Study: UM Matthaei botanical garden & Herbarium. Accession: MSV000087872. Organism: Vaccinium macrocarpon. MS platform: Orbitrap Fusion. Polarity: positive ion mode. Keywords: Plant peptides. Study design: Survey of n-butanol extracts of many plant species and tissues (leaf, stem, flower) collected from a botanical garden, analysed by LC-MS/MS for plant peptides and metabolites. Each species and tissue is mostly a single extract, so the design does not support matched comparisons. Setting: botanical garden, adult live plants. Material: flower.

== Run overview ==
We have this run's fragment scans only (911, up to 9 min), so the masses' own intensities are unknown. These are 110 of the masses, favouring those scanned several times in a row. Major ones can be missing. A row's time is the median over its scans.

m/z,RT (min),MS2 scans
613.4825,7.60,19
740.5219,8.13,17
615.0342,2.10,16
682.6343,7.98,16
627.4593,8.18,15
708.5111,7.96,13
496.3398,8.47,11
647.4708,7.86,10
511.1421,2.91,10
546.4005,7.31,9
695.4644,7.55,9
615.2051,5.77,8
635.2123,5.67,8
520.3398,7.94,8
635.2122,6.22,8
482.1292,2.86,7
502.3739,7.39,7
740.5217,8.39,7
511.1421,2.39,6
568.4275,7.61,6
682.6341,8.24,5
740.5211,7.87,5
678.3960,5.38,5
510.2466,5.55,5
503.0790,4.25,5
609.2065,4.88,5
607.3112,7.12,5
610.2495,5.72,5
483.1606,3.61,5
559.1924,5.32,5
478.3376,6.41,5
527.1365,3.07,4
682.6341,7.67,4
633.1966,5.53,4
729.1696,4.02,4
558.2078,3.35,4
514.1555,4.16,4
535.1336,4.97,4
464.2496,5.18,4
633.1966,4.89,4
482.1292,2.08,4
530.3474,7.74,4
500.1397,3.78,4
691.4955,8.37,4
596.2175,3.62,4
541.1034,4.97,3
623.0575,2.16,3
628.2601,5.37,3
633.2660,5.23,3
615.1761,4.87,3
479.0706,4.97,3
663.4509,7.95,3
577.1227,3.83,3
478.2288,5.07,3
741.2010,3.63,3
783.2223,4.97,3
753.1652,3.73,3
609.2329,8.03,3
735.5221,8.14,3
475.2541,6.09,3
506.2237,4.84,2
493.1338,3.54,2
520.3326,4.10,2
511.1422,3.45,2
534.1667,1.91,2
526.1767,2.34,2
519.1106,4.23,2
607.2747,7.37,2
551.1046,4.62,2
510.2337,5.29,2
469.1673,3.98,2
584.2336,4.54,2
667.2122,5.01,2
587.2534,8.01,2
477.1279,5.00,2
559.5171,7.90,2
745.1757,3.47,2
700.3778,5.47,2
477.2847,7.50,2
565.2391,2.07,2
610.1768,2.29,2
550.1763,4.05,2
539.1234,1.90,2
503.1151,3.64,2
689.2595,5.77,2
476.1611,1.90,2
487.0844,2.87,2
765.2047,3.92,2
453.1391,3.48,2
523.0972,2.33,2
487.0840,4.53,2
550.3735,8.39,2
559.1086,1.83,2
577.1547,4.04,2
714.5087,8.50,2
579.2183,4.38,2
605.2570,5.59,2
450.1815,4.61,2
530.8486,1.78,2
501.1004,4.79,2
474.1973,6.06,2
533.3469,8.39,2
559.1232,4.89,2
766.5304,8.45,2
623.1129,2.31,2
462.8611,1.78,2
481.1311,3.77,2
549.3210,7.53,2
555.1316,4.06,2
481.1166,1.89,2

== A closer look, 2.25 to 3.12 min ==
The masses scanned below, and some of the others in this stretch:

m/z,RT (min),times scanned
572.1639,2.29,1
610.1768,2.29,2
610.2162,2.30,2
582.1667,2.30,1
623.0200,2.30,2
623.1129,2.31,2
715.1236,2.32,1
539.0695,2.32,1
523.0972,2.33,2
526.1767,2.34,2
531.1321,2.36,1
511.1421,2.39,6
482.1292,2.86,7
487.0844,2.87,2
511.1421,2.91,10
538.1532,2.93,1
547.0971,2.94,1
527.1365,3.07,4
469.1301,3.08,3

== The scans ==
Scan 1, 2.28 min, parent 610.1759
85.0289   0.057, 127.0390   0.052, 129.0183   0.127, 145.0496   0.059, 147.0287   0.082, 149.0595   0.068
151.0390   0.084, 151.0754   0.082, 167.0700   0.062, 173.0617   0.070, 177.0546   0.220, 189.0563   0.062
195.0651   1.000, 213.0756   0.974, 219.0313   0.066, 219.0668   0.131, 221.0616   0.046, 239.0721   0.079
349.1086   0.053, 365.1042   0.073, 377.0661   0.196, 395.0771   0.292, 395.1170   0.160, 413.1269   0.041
Low-mass fragments fit 145.0496 C6H9O4+, 127.0390 C6H7O3+, 85.0289 C4H5O2+.

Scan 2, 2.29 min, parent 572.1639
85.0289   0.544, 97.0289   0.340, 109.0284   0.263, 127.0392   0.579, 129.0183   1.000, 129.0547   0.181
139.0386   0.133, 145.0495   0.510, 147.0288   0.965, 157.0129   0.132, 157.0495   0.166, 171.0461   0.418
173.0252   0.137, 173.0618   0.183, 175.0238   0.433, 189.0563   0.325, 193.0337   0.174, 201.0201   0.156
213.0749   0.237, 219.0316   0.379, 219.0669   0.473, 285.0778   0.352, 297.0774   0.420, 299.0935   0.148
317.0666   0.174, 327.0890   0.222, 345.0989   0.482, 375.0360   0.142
Low-mass fragments fit 129.0547 C6H9O3+, 127.0392 C6H7O3+, 109.0284 C6H5O2+, 97.0289 C5H5O2+, 85.0289 C4H5O2+.

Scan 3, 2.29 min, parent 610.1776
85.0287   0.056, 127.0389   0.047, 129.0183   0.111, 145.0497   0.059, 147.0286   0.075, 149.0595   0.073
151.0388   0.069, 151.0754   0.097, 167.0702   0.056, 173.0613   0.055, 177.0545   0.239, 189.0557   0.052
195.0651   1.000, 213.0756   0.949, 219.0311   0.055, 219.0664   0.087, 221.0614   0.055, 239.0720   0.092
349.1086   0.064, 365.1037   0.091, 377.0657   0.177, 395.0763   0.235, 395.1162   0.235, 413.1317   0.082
Low-mass fragments fit 145.0497 C6H9O4+, 85.0287 C4H5O2+.

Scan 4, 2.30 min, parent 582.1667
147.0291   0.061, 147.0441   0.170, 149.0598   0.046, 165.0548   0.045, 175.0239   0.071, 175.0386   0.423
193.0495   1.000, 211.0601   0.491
Precursor ion composition C22H32NO17+; no structure assigned.
Annotated peaks: m/z 211.0601 C10H11O5+; m/z 193.0495 C10H9O4+; m/z 175.0386 C10H7O3+; m/z 175.0239 C6H7O6+; m/z 165.0548 C9H9O3+; m/z 149.0598 C9H9O2+; m/z 147.0441 C9H7O2+; m/z 147.0291 C5H7O5+

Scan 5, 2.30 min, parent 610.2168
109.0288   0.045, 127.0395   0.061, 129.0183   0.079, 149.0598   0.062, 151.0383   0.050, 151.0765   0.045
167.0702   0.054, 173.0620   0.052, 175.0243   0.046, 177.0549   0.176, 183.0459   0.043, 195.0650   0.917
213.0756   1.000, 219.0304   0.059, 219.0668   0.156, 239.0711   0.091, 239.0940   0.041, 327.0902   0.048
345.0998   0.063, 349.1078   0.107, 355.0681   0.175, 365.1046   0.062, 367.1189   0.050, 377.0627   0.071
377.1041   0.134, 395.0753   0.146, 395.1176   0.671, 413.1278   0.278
Low-mass fragments fit 129.0183 C5H5O4+, 127.0395 C6H7O3+.

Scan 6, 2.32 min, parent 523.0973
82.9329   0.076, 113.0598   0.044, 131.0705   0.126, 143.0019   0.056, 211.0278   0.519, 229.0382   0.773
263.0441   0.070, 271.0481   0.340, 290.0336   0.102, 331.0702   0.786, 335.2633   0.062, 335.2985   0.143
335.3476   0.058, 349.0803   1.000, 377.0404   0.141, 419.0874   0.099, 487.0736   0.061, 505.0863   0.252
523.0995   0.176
Precursor ion composition C15H17F2N8O11+; no structure assigned.
Annotated peaks: m/z 523.0995 C15H17F2N8O11+ precursor; m/z 505.0863 C15H15F2N8O10+ (H2O lost); m/z 377.0404 C9H7F2N8O7+ (C6H10O4 lost); m/z 211.0278 C4H5F2N4O4+; m/z 131.0705 C6H11O3+; m/z 113.0598 C6H9O2+

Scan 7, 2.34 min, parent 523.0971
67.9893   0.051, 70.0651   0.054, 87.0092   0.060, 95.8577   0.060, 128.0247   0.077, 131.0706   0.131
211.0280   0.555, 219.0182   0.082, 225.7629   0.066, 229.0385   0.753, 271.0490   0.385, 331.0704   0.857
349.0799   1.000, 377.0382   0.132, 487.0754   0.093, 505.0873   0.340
Losses from the precursor: H2O to 505.0873. Low-mass fragments fit 131.0706 C6H11O3+, 70.0651 C4H8N+.

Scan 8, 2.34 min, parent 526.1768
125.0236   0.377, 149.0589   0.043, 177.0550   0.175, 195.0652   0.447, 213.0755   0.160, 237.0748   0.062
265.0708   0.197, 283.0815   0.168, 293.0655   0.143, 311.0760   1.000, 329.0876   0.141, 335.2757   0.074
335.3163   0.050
Likely formula C20H28O15 ([M+NH4]+, ion C20H32NO15+).
Annotated peaks: m/z 329.0876 C14H17O9+ (C6H15NO6 lost); m/z 283.0815 C13H15O7+; m/z 265.0708 C13H13O6+; m/z 213.0755 C10H13O5+; m/z 195.0652 C10H11O4+; m/z 177.0550 C10H9O3+; m/z 125.0236 C6H5O3+

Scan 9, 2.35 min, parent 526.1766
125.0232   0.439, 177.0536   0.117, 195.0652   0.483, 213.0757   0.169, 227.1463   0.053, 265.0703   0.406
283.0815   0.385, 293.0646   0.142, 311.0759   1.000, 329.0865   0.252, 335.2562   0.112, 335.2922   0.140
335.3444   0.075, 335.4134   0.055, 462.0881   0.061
Likely formula C20H28O15 ([M+NH4]+, ion C20H32NO15+).
Annotated peaks: m/z 329.0865 C14H17O9+ (C6H15NO6 lost); m/z 283.0815 C13H15O7+; m/z 265.0703 C13H13O6+; m/z 213.0757 C10H13O5+; m/z 195.0652 C10H11O4+; m/z 125.0232 C6H5O3+

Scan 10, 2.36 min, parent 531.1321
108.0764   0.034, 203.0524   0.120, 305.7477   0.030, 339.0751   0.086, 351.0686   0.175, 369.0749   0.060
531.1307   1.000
Comes out with scan 8, and the two masses fit one molecule, C20H28O15, as [M+NH4]+ there and [M+Na]+ here. That would make the ion C20H28NaO15+.
Annotated peaks: m/z 531.1307 C20H28NaO15+ precursor; m/z 351.0686 C14H16NaO9+ (C6H12O6 lost); m/z 203.0524 C6H12NaO6+

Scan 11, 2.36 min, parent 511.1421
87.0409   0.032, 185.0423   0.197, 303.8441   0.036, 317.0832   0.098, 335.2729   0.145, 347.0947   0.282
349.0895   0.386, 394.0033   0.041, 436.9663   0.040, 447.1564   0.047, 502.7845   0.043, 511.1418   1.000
Likely formula C21H28O13 ([M+Na]+, ion C21H28NaO13+). This scan alone may not settle the call.
Annotated peaks: m/z 511.1418 C21H28NaO13+ precursor; m/z 349.0895 C15H18NaO8+ (C6H10O5 lost); m/z 347.0947 C12H20NaO10+ (C9H8O3 lost); m/z 185.0423 C6H10NaO5+

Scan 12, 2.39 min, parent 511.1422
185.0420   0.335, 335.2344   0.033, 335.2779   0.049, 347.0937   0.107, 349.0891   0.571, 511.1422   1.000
Likely formula C21H28O13 ([M+Na]+, ion C21H28NaO13+).
Annotated peaks: m/z 511.1422 C21H28NaO13+ precursor; m/z 349.0891 C15H18NaO8+ (C6H10O5 lost); m/z 185.0420 C6H10NaO5+

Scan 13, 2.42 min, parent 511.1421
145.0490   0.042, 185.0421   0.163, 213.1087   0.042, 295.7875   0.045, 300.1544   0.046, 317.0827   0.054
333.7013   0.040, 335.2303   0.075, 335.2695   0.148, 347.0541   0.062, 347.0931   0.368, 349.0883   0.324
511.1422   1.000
The ion is C21H28NaO13+. This scan alone may not settle the call.

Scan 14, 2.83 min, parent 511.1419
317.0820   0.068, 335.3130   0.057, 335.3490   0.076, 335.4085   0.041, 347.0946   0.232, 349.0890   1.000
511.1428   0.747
Likely formula C21H28O13 ([M+Na]+, ion C21H28NaO13+).
Annotated peaks: m/z 511.1428 C21H28NaO13+ precursor; m/z 349.0890 C15H18NaO8+ (C6H10O5 lost); m/z 347.0946 C12H20NaO10+ (C9H8O3 lost)

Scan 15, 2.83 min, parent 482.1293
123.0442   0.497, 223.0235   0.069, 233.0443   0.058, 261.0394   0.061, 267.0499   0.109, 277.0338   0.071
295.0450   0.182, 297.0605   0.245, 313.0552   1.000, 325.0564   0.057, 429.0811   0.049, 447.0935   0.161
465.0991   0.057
Likely formula C21H20O12 ([M+NH4]+, ion C21H24NO12+).
Annotated peaks: m/z 447.0935 C21H19O11+ (H2O + NH3 lost); m/z 429.0811 C21H17O10+ (2 H2O + NH3 lost); m/z 325.0564 C14H13O9+ (C7H11NO3 lost); m/z 313.0552 C13H13O9+ (C8H11NO3 lost); m/z 297.0605 C13H13O8+ (C8H11NO4 lost); m/z 295.0450 C13H11O8+ (C8H13NO4 lost); m/z 277.0338 C13H9O7+; m/z 267.0499 C12H11O7+; m/z 261.0394 C13H9O6+; m/z 233.0443 C12H9O5+; m/z 223.0235 C10H7O6+; m/z 123.0442 C7H7O2+

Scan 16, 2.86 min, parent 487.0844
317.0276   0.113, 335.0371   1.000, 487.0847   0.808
Elutes with scan 15, and the two masses fit one molecule, C21H20O12, as [M+NH4]+ there and [M+Na]+ here. So this ion is probably C21H20NaO12+.
Annotated peaks: m/z 487.0847 C21H20NaO12+ precursor; m/z 335.0371 C13H12NaO9+ (C8H8O3 lost); m/z 317.0276 C13H10NaO8+ (C8H10O4 lost)

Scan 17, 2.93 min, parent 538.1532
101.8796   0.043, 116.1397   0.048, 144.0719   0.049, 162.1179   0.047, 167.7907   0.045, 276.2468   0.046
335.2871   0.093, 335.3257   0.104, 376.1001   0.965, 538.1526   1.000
Tentative composition C22H29NNaO13+. This ion alone may not settle the call.
Annotated peaks: m/z 538.1526 C22H29NNaO13+ precursor; m/z 376.1001 C16H19NNaO8+ (C6H10O5 lost)

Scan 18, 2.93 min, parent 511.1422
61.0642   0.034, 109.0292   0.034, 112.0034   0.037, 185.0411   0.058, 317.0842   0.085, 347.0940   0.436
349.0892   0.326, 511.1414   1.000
Likely formula C21H28O13 ([M+Na]+, ion C21H28NaO13+).

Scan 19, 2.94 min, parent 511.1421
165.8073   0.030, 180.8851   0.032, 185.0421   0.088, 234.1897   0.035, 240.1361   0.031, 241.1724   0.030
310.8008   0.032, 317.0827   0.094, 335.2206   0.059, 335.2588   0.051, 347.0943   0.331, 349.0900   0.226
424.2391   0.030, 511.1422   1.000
Likely formula C21H28O13 ([M+Na]+, ion C21H28NaO13+). This scan alone may not settle the call.
Annotated peaks: m/z 511.1422 C21H28NaO13+ precursor; m/z 349.0900 C15H18NaO8+ (C6H10O5 lost); m/z 347.0943 C12H20NaO10+ (C9H8O3 lost); m/z 185.0421 C6H10NaO5+

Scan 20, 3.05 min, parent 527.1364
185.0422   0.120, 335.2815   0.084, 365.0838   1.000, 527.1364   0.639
Likely formula C21H28O14 ([M+Na]+, ion C21H28NaO14+).
Annotated peaks: m/z 527.1364 C21H28NaO14+ precursor; m/z 365.0838 C15H18NaO9+ (C6H10O5 lost); m/z 185.0422 C6H10NaO5+

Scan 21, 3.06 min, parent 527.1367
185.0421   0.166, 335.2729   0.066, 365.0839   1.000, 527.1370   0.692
Likely formula C21H28O14 ([M+Na]+, ion C21H28NaO14+).
Annotated peaks: m/z 527.1370 C21H28NaO14+ precursor; m/z 365.0839 C15H18NaO9+ (C6H10O5 lost); m/z 185.0421 C6H10NaO5+

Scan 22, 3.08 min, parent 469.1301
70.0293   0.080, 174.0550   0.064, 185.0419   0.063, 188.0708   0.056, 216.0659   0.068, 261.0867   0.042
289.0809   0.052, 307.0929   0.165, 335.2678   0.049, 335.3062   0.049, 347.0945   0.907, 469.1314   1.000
Tentative composition C19H26NaO12+. This scan alone may not settle the call.
Annotated peaks: m/z 469.1314 C19H26NaO12+ precursor; m/z 347.0945 C12H20NaO10+ (C7H6O2 lost); m/z 185.0419 C6H10NaO5+
Ranked candidates for C19H26O12 [M+Na]+: Bungeiside D, CC(=O)c1ccc(OC2OC(COC3OCC(O)C(O)C3O)C(O)C(O)C2O)cc1O: 0.08; Gaultherin, COC(=O)c1ccccc1OC1OC(COC2OCC(O)C(O)C2O)C(O)C(O)C1O: 0.03; Cinnacasolide A, COC(=O)c1cccc(OC2OC(COC3OCC(O)(CO)C3O)C(O)C(O)C2O)c1: 0.03; other: 0.86

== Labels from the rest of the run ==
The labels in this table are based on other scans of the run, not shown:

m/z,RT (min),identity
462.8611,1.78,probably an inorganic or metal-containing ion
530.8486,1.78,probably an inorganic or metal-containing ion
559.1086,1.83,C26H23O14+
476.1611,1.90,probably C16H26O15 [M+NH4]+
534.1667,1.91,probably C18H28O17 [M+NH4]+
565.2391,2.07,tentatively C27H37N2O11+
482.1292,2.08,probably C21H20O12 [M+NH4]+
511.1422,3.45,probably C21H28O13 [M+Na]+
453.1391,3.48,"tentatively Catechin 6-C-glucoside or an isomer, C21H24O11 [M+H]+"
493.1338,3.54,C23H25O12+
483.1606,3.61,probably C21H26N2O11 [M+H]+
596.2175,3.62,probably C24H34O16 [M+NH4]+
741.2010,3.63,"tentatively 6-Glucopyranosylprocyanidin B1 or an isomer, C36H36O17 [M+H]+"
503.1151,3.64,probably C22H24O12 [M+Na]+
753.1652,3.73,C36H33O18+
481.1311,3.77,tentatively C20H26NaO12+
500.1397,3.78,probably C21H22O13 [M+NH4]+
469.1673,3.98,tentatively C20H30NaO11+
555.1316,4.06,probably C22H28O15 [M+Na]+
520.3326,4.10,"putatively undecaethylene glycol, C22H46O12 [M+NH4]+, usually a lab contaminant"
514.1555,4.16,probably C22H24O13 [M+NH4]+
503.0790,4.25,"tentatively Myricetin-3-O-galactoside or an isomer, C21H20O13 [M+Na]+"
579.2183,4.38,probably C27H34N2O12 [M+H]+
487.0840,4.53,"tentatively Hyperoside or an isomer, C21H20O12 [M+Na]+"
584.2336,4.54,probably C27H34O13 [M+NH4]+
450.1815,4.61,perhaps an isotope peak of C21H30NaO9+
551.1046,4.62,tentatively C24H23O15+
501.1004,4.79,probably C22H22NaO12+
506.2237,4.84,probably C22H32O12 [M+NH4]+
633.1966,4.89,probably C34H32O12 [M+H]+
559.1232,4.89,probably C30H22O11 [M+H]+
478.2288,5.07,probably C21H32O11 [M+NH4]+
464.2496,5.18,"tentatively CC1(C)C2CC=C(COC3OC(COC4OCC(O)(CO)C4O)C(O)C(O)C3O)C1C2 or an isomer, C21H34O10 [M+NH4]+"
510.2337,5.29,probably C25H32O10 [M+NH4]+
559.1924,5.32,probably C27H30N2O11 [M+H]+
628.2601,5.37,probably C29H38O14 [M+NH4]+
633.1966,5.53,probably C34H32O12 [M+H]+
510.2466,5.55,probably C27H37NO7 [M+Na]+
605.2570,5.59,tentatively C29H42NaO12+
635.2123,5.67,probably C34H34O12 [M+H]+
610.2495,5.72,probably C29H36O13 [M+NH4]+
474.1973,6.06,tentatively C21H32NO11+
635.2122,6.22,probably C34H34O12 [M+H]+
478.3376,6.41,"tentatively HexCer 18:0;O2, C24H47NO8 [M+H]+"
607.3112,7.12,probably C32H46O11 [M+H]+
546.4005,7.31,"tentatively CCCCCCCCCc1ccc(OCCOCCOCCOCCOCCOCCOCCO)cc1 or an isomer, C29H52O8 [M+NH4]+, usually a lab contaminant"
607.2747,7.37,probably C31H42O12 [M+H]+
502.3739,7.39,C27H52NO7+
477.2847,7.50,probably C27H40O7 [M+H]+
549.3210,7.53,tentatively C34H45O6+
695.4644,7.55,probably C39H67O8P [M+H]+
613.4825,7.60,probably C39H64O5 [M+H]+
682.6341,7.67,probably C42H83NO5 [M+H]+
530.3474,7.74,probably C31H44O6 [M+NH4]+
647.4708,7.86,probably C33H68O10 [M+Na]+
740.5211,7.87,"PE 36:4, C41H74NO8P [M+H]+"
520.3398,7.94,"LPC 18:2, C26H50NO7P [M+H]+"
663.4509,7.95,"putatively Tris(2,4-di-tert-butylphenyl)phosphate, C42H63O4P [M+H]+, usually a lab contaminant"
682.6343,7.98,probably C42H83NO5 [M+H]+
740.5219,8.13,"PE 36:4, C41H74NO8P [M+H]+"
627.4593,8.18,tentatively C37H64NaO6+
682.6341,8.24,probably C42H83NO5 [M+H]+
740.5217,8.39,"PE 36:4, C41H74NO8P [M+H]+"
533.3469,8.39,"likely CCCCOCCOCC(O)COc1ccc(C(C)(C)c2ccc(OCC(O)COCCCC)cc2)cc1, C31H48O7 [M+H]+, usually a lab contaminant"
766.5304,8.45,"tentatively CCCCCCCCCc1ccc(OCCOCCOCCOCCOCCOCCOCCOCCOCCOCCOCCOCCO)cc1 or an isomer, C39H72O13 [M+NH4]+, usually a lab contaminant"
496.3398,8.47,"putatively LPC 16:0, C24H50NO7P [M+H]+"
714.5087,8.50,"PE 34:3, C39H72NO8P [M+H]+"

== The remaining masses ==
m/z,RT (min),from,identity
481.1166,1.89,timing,probably [M+Na]+ of the molecule that gives 476.1611 (C16H26O15)
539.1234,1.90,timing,probably [M+Na]+ of the molecule that gives 534.1667 (C18H28O17)
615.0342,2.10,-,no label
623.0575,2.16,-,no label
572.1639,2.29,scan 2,no label
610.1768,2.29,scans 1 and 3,no label
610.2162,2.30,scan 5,no label
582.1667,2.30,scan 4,C22H32NO17+
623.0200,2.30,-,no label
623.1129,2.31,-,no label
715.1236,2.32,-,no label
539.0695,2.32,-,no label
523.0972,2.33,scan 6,C15H17F2N8O11+
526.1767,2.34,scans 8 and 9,probably C20H28O15 [M+NH4]+
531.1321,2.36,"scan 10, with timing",probably [M+Na]+ of the molecule that gives 526.1767 (C20H28O15)
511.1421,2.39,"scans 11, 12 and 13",probably C21H28O13 [M+Na]+
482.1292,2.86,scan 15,probably C21H20O12 [M+NH4]+
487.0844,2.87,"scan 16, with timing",probably [M+Na]+ of the molecule that gives 482.1292 (C21H20O12)
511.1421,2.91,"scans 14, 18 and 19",probably C21H28O13 [M+Na]+
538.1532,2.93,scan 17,tentatively C22H29NNaO13+
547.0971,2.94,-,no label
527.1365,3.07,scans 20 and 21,probably C21H28O14 [M+Na]+
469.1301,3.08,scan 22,tentatively C19H26NaO12+
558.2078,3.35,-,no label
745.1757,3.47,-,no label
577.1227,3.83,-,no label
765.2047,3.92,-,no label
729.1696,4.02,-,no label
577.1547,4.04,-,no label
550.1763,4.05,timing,probably [M+NH4]+ of the molecule that gives 555.1316 (C22H28O15)
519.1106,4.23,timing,probably [M+Na]+ of the molecule that gives 514.1555 (C22H24O13)
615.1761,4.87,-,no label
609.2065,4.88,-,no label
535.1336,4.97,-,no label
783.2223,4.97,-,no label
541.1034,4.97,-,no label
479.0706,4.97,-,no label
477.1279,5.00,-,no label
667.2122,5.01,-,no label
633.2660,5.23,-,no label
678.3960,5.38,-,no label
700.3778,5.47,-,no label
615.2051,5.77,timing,probably [M+Na]+ of the molecule that gives 610.2495 (C29H36O13)
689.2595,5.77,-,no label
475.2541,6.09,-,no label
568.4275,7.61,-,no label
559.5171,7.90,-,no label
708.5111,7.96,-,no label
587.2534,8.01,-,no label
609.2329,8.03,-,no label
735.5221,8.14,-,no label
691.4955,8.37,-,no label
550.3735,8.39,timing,"probably [M+NH4]+ of the molecule that gives 533.3469 (C31H48O7), usually a lab contaminant"

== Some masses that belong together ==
- At 1.90 min, 2 masses probably come from one molecule, C16H26O15: 476.1611 [M+NH4]+ and 481.1166 [M+Na]+.
- At 1.91 min, 2 masses probably come from one molecule, C18H28O17: 534.1667 [M+NH4]+ and 539.1234 [M+Na]+.
- At 2.34 min, 2 masses probably come from one molecule, C20H28O15: 526.1767 [M+NH4]+ and 531.1321 [M+Na]+.
- At 2.86 min, 2 masses probably come from one molecule, C21H20O12: 482.1292 [M+NH4]+ and 487.0844 [M+Na]+.
- At 4.06 min, 2 masses probably come from one molecule, C22H28O15: 555.1316 [M+Na]+ and 550.1763 [M+NH4]+.
- At 4.16 min, 2 masses probably come from one molecule, C22H24O13: 514.1555 [M+NH4]+ and 519.1106 [M+Na]+.
- At 5.72 min, 2 masses probably come from one molecule, C29H36O13: 610.2495 [M+NH4]+ and 615.2051 [M+Na]+.
- At 8.39 min, 2 masses probably come from one molecule, likely CCCCOCCOCC(O)COc1ccc(C(C)(C)c2ccc(OCC(O)COCCCC)cc2)cc1 (C31H48O7), usually a lab contaminant: 533.3469 [M+H]+ and 550.3735 [M+NH4]+.